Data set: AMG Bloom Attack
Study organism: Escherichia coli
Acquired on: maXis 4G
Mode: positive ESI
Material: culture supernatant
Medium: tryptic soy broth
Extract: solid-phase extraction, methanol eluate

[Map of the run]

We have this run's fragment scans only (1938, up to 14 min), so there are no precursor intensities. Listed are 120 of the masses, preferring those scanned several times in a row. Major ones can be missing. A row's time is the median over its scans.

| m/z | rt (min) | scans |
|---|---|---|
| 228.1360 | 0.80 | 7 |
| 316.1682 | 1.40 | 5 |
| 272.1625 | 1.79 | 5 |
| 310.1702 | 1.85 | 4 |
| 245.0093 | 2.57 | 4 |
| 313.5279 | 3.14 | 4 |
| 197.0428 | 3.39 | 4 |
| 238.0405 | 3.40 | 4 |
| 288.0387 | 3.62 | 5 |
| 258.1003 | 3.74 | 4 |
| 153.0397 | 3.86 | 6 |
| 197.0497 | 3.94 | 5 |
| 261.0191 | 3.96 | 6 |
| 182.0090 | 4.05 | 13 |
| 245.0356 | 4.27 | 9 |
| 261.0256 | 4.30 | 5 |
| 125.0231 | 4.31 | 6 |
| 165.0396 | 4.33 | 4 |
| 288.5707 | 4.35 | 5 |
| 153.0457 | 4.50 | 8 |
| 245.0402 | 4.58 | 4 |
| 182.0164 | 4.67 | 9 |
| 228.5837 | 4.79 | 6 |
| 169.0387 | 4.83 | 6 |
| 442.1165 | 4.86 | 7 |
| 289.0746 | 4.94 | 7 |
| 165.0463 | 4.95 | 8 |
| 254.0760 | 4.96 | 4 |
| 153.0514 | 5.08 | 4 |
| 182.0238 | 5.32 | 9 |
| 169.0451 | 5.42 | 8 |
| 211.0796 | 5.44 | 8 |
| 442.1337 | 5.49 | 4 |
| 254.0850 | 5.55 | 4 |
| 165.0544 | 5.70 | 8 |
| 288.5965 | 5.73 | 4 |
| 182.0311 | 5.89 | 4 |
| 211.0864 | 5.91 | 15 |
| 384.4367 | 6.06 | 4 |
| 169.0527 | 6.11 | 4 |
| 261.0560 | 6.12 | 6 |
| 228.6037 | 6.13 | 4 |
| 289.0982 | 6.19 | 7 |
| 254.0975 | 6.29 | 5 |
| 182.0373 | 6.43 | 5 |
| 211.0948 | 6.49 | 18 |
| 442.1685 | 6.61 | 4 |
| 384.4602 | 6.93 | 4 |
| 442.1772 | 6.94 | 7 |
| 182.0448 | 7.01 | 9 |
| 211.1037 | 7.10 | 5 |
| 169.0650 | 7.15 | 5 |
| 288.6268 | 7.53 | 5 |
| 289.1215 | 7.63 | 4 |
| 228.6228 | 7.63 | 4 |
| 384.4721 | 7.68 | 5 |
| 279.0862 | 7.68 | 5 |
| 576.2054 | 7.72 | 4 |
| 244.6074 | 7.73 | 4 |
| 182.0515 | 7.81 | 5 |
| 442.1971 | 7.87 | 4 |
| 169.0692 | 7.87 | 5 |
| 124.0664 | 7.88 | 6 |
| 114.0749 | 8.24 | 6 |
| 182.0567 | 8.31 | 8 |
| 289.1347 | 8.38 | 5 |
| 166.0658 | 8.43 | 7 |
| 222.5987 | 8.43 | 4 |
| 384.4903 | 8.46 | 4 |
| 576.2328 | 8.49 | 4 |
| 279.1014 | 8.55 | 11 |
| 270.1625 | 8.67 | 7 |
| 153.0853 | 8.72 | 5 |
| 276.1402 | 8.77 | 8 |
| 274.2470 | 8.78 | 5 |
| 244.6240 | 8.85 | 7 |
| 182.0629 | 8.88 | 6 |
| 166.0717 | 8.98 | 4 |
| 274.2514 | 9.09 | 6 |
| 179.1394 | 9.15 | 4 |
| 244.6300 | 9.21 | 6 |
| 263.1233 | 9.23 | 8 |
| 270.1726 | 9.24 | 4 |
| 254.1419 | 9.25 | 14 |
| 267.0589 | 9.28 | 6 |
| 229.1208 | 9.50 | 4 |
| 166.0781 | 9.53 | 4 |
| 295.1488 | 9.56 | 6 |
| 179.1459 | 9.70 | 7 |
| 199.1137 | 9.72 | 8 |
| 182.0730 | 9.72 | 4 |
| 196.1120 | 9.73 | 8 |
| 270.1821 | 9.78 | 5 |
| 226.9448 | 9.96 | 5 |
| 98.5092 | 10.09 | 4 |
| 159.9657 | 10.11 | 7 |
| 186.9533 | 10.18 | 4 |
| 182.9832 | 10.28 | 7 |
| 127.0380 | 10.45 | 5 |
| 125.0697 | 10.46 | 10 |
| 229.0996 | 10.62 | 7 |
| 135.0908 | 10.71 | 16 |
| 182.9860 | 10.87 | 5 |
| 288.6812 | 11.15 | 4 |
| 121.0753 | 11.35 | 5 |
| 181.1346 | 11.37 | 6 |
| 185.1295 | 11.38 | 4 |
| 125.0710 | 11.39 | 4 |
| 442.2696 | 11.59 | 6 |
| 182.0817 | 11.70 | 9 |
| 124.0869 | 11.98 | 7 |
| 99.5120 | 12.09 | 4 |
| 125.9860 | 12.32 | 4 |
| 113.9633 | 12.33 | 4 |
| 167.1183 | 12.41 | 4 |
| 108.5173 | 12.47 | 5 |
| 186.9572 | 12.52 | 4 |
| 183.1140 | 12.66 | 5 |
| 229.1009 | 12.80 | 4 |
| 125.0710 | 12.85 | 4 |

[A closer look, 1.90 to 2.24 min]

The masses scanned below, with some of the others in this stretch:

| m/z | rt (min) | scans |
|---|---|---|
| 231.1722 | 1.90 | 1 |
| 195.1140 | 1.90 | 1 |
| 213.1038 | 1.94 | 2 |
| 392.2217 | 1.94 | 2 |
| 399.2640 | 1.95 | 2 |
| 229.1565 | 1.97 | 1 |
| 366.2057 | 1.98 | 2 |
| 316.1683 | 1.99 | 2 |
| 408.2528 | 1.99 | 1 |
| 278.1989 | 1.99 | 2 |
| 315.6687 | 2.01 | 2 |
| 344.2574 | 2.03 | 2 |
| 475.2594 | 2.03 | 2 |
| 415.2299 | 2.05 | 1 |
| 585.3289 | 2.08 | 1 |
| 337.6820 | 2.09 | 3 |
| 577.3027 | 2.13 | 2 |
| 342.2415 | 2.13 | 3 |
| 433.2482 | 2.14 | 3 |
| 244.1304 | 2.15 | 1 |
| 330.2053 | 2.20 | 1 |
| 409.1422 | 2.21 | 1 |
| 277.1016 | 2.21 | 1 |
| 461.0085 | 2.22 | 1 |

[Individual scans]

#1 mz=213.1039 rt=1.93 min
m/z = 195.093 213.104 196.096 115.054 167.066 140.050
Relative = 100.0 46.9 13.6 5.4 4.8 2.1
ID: Likely formula C13H12N2O ([M+H]+, ion C13H13N2O+). (p = 1.00).
Assigned peaks: 115.054 = C9H7+ loss of C4H6N2O | 195.093 = C13H11N2+ loss of H2O | 213.104 = precursor
Chance of each structure for C13H12N2O [M+H]+: Cordysinin C, CC(O)c1nccc2c1[nH]c1ccccc12, p=0.14 | 2-(1H-perimidin-2-yl)ethanol, OCCC1=Nc2cccc3cccc(c23)N1, p=0.04 | 2-(9H-beta-Carbolin-1-yl)ethanol, OCCc1nccc2c1[nH]c1ccccc12, p=0.04 | not listed, p=0.78

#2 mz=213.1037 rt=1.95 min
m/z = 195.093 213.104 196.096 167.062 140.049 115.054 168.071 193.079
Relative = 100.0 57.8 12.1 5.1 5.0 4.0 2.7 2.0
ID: Losses from the precursor: H2O to 195.093. Tentative formulas, best first: C10H17N2OS+, score 0.58; C11H18O2P+, score 0.25; C12H18ClO+, score 0.14. If right, neutral C10H16N2OS, [M+H]+. If C10H17N2OS+: assigned ions: 195.093 C10H15N2S+, 167.062 C8H11N2S+. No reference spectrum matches.

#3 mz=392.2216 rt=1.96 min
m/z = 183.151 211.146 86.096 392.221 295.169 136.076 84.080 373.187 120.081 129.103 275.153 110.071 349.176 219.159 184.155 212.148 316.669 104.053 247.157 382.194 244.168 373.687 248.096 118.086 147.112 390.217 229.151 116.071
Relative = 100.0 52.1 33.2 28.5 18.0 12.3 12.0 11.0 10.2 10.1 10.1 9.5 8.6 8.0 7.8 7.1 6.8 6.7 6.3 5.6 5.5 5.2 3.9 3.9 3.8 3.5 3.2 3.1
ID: Ion formula C20H30N3O5+; adduct and structure open. (p = 0.98).
Assigned peaks: 84.080 = C5H10N+ | 86.096 = C5H12N+ | 110.071 = C5H8N3+ | 120.081 = C8H10N+ | 129.103 = C6H13N2O+ | 136.076 = C8H10NO+ | 211.146 = C16H19+ | 219.159 = C11H23O4+ | 244.168 = C16H22NO+ | 275.153 = C19H19N2+ | 349.176 = C18H25N2O5+ loss of C2H5N

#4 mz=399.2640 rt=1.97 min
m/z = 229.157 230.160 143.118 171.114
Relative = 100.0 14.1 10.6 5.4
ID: Likely formula C19H34N4O5 ([M+H]+, ion C19H35N4O5+). (p = 0.98). Class: Polypeptides.
Assigned peaks: 143.118 = C7H15N2O+ | 171.114 = C8H15N2O2+ | 229.157 = C16H21O+

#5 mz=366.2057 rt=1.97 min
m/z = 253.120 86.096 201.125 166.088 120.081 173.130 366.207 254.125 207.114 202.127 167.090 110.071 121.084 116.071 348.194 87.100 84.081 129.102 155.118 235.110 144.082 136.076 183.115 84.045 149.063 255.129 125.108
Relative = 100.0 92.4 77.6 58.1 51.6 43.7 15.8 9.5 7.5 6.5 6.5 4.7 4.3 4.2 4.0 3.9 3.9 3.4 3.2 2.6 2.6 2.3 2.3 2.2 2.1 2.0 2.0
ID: [M+H]+ of C18H27N3O5; a weak lead is Leu-Ser-Phe, CC(C)CC(N)C(=O)NC(CO)C(=O)NC(Cc1ccccc1)C(=O)O or something close to it. (p = 0.53). Class: Polypeptides.
Assigned peaks: 86.096 = C5H12N+ | 110.071 = C5H8N3+ | 116.071 = C5H10NO2+ | 120.081 = C8H10N+ | 166.088 = C9H12NO2+ | 173.130 = C8H17N2O2+ | 207.114 = C11H15N2O2+ | 348.194 = C18H26N3O4+ loss of H2O
Chance of each structure for C18H27N3O5 [M+H]+: Leu-Ser-Phe, CC(C)CC(N)C(=O)NC(CO)C(=O)NC(Cc1ccccc1)C(=O)O, p=0.32 | Ile-Ser-Phe, CCC(C)C(N)C(=O)NC(CO)C(=O)NC(Cc1ccccc1)C(=O)O, p=0.10 | not listed, p=0.58

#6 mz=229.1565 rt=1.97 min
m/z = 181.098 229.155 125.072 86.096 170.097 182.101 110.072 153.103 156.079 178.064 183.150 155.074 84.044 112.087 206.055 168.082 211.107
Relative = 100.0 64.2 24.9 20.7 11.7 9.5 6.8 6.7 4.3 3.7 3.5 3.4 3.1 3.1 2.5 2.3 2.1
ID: Likely formula C11H20N2O3 ([M+H]+, ion C11H21N2O3+). (p = 0.89). Class: Carboxylic acids and derivatives.
Assigned peaks: 86.096 = C5H12N+ | 125.072 = C6H9N2O+ | 153.103 = C8H13N2O+ loss of C3H8O2 | 181.098 = C9H13N2O2+ | 229.155 = precursor

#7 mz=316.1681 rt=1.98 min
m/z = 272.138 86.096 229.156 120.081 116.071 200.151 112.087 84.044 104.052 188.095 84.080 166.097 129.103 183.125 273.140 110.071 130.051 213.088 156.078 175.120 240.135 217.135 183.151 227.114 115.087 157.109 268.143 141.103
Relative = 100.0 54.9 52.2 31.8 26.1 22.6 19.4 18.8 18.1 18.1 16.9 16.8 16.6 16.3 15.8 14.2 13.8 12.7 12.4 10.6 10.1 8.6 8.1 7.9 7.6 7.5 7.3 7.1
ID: Low-mass fragments fit 120.081 C8H10N+, 116.071 C5H10NO2+, 115.087 C5H11N2O+, 86.096 C5H12N+, 84.080 C5H10N+. No confident formula. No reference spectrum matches.

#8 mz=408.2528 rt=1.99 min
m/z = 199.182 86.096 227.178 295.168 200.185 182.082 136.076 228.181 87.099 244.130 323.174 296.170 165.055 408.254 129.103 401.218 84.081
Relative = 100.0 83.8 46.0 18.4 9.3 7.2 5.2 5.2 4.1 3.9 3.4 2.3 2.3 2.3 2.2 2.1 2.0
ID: Ion formula C21H34N3O5+; adduct and structure open. (p = 1.00). Class: Polypeptides.
Assigned peaks: 86.096 = C5H12N+ | 136.076 = C8H10NO+ | 182.082 = C9H12NO3+ | 227.178 = C17H23+ | 295.168 = C20H23O2+

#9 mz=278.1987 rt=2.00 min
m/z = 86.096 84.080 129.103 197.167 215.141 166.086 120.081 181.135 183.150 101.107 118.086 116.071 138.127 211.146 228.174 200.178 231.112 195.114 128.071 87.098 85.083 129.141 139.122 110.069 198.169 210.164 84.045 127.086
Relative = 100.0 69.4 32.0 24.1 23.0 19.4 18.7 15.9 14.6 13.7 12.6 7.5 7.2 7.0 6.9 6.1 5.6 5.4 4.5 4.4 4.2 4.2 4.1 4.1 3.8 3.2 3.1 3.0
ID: Low-mass fragments fit 118.086 C5H12NO2+, 116.071 C5H10NO2+, 101.107 C5H13N2+, 86.096 C5H12N+, 84.080 C5H10N+. No confident formula. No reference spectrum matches.

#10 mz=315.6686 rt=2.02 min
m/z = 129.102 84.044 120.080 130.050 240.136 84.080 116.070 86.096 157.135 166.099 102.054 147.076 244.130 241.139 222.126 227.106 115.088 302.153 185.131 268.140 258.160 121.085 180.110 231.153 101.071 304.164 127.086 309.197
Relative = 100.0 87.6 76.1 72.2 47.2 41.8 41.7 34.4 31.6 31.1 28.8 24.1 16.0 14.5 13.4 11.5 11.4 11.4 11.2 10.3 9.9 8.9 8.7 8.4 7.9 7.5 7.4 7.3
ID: Low-mass fragments fit 115.088 C5H11N2O+, 102.054 C4H8NO2+, 101.071 C4H9N2O+, 86.096 C5H12N+, 84.080 C5H10N+. No confident formula. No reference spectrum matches.

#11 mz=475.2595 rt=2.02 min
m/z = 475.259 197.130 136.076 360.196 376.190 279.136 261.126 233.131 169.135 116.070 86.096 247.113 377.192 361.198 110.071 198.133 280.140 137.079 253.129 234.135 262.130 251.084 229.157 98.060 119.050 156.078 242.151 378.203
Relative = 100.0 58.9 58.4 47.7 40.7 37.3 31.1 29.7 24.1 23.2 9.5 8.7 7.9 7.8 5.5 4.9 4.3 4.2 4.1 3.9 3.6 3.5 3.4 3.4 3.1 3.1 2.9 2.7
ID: Likely formula C24H34N4O6 ([M+H]+, ion C24H35N4O6+). (p = 0.97). Class: Polypeptides.
Assigned peaks: 86.096 = C5H12N+ | 98.060 = C5H8NO+ | 110.071 = C5H8N3+ | 116.070 = C5H10NO2+ | 119.050 = C8H7O+ | 136.076 = C8H10NO+ | 169.135 = C9H17N2O+ | 197.130 = C10H17N2O2+ | 233.131 = C18H17+ | 247.113 = C18H15O+ | 251.084 = C20H11+ | 253.129 = C11H17N4O3+ | 261.126 = C19H17O+ | 378.203 = C19H28N3O5+ loss of C5H7NO | 475.259 = precursor
Chance of each structure for C24H34N4O6 [M+H]+: CC(C)C(N)C(=O)N1CCCC1C(=O)NC(Cc1ccc(O)cc1)C(=O)N1CCCC1C(=O)O (in silico), p=0.23 | not listed, p=0.77

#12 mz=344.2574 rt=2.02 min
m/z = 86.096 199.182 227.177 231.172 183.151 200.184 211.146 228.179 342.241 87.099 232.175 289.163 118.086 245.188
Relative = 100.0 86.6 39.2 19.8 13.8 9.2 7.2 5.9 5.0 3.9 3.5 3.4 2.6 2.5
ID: Likely formula C17H33N3O4 ([M+H]+, ion C17H34N3O4+). (p = 0.96).
Assigned peaks: 86.096 = C5H12N+ | 227.177 = C12H23N2O2+
Chance of each structure for C17H33N3O4 [M+H]+: Ile-Ile-Val, CCC(C)C(N)C(=O)NC(C(=O)NC(C(=O)O)C(C)C)C(C)CC, p=0.18 | Leu-Ile-Val, CCC(C)C(NC(=O)C(N)CC(C)C)C(=O)NC(C(=O)O)C(C)C, p=0.07 | Ile-Leu-Val, CCC(C)C(N)C(=O)NC(CC(C)C)C(=O)NC(C(=O)O)C(C)C, p=0.07 | Leu-Leu-Val, CC(C)CC(N)C(=O)NC(CC(C)C)C(=O)NC(C(=O)O)C(C)C, p=0.05 | not listed, p=0.63

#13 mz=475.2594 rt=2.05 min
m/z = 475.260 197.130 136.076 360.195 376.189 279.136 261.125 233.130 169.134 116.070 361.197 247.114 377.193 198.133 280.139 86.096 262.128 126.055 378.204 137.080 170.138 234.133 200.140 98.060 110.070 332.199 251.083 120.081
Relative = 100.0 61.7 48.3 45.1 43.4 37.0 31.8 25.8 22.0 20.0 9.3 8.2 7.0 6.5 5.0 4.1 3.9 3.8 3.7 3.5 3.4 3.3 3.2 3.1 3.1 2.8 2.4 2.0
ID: Low-mass fragments fit 116.070 C5H10NO2+, 86.096 C5H12N+. No confident formula. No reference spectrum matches.

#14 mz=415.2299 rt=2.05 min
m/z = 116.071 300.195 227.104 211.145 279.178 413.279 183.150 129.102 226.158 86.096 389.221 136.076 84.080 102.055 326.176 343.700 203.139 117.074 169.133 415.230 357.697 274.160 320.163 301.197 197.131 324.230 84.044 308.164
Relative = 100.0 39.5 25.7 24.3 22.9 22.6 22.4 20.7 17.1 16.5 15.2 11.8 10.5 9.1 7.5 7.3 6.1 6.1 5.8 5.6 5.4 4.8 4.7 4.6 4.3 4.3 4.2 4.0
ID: Low-mass fragments fit 116.071 C5H10NO2+, 102.055 C4H8NO2+, 86.096 C5H12N+, 84.080 C5H10N+. No confident formula. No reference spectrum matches.

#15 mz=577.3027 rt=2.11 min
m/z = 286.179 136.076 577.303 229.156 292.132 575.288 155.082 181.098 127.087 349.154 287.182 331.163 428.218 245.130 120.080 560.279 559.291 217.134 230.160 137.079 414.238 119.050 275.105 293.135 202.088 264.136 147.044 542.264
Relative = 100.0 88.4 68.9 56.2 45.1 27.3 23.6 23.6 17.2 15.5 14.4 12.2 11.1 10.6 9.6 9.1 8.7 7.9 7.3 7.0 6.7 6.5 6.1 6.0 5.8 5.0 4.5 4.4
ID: Likely formula C27H40N6O8 ([M+H]+, ion C27H41N6O8+). (p = 0.96). Class: Polypeptides.
Assigned peaks: 119.050 = C8H7O+ | 120.080 = C8H10N+ | 127.087 = C6H11N2O+ | 136.076 = C8H10NO+ | 147.044 = C9H7O2+ | 155.082 = C7H11N2O2+ | 181.098 = C9H13N2O2+ | 202.088 = C12H12NO2+ | 217.134 = C13H17N2O+ | 286.179 = C18H24NO2+ | 292.132 = C19H18NO2+ | 428.218 = C23H30N3O5+ | 542.264 = C27H36N5O7+ loss of H2O + NH3 | 559.291 = C27H39N6O7+ loss of H2O | 577.303 = precursor

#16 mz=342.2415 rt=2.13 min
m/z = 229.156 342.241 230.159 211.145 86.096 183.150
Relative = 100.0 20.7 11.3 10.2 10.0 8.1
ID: Level 2: diprotin A | C17H31N3O4 | [M+H]+ | CCC(C)C(N)C(=O)N1CCCC1C(=O)NC(C(=O)O)C(C)CC Regioisomers cannot be ruled out by MS2. Compound class: Organic acids and derivatives > Carboxylic acids and derivatives.
Assigned peaks: 86.096 = C5H12N+ | 183.150 = C10H19N2O+ | 342.241 = precursor

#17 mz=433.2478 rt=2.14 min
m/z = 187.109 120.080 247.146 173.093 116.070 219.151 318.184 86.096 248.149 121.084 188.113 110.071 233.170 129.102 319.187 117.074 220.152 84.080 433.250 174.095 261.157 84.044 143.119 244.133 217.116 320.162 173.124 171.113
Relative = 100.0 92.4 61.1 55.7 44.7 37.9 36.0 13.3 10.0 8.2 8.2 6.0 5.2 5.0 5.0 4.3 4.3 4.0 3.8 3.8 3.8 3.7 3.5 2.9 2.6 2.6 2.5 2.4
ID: Low-mass fragments fit 116.070 C5H10NO2+, 86.096 C5H12N+. No confident formula. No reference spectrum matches.

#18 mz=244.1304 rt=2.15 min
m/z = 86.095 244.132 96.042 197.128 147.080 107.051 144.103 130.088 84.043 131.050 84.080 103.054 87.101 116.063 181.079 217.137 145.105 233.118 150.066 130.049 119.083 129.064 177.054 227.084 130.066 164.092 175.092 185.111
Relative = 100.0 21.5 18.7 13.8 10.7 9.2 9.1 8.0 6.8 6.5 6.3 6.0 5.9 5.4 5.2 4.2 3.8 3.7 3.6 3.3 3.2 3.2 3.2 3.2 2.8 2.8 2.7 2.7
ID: Ion formula probably C10H18N3O4+. May be an in-source fragment. (p = 0.70).
Assigned peaks: 84.043 = C4H6NO+ | 84.080 = C5H10N+ | 86.095 = C5H12N+ | 96.042 = C5H6NO+ | 103.054 = C8H7+ | 130.088 = C6H12NO2+ | 131.050 = C9H7O+ | 144.103 = C7H14NO2+

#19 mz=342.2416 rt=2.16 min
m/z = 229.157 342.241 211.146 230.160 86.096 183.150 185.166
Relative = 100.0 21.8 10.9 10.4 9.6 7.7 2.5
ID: [M+H]+ of diprotin A (C17H31N3O4); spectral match. CCC(C)C(NC(=O)C1CCCN1C(=O)C(N)C(C)CC)C(=O)O Isomers are not excluded. Belongs to Organic acids and derivatives / Carboxylic acids and derivatives.
Assigned peaks: 86.096 = C5H12N+ | 183.150 = C10H19N2O+ | 342.241 = precursor

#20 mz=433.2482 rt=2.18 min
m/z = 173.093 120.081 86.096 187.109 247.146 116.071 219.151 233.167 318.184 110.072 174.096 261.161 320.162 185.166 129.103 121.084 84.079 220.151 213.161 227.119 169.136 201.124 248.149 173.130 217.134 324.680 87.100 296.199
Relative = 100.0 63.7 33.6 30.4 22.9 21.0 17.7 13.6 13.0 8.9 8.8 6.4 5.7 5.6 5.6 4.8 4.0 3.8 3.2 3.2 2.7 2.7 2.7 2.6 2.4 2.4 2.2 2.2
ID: Likely formula C22H32N4O5 ([M+H]+, ion C22H33N4O5+). (p = 0.92).
Assigned peaks: 84.079 = C5H10N+ | 86.096 = C5H12N+ | 110.072 = C5H8N3+ | 116.071 = C5H10NO2+ | 120.081 = C8H10N+ | 129.103 = C6H13N2O+ | 173.093 = C7H13N2O3+ | 185.166 = C10H21N2O+ | 187.109 = C8H15N2O3+ | 233.167 = C14H21N2O+ | 247.146 = C19H19+

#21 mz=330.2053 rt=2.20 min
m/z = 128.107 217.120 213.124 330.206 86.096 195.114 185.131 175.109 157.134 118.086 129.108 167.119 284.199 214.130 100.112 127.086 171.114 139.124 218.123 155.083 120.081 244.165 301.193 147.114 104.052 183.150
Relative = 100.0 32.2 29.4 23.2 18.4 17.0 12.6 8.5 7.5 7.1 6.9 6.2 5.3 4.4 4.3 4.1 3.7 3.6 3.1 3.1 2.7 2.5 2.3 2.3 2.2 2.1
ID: Ion formula probably C15H28N3O5+. (p = 0.62).
Assigned peaks: 86.096 = C5H12N+ | 100.112 = C6H14N+ | 118.086 = C5H12NO2+ | 127.086 = C6H11N2O+ | 128.107 = C7H14NO+ | 157.134 = C8H17N2O+ | 167.119 = C9H15N2O+ | 185.131 = C14H17+ | 213.124 = C10H17N2O3+ | 284.199 = C14H26N3O3+ loss of CH2O2

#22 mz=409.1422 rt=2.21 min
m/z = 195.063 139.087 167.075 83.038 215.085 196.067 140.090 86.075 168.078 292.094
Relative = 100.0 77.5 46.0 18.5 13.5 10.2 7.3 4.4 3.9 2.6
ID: Tentative formulas, best first: C19H25N2O6S+, score 0.18. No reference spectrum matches.

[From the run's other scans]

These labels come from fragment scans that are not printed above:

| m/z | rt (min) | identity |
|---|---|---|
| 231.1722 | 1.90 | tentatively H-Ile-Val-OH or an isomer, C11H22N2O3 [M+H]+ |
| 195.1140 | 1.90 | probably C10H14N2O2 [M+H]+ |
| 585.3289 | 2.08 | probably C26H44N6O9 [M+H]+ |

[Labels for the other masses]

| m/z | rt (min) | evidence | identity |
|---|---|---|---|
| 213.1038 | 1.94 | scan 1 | probably C13H12N2O [M+H]+ |
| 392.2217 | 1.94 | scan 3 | C20H30N3O5+ |
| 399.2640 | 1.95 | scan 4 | probably C19H34N4O5 [M+H]+ |
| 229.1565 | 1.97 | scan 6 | probably C11H20N2O3 [M+H]+ |
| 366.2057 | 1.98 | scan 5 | tentatively Leu-Ser-Phe or an isomer, C18H27N3O5 [M+H]+ |
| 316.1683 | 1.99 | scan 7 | not assigned |
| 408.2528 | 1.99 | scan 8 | C21H34N3O5+ |
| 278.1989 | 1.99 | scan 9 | not assigned |
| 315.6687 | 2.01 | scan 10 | not assigned |
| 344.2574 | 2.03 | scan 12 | probably C17H33N3O4 [M+H]+ |
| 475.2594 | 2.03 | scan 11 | probably C24H34N4O6 [M+H]+ |
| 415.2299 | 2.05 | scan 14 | not assigned |
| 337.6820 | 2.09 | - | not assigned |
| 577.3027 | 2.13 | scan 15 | probably C27H40N6O8 [M+H]+ |
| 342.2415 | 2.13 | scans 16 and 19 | putatively diprotin A or an isomer, C17H31N3O4 [M+H]+ |
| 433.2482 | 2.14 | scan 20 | probably C22H32N4O5 [M+H]+ |
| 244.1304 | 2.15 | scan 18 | tentatively C10H18N3O4+ |
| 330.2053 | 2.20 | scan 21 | tentatively C15H28N3O5+ |
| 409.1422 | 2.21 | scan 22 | not assigned |
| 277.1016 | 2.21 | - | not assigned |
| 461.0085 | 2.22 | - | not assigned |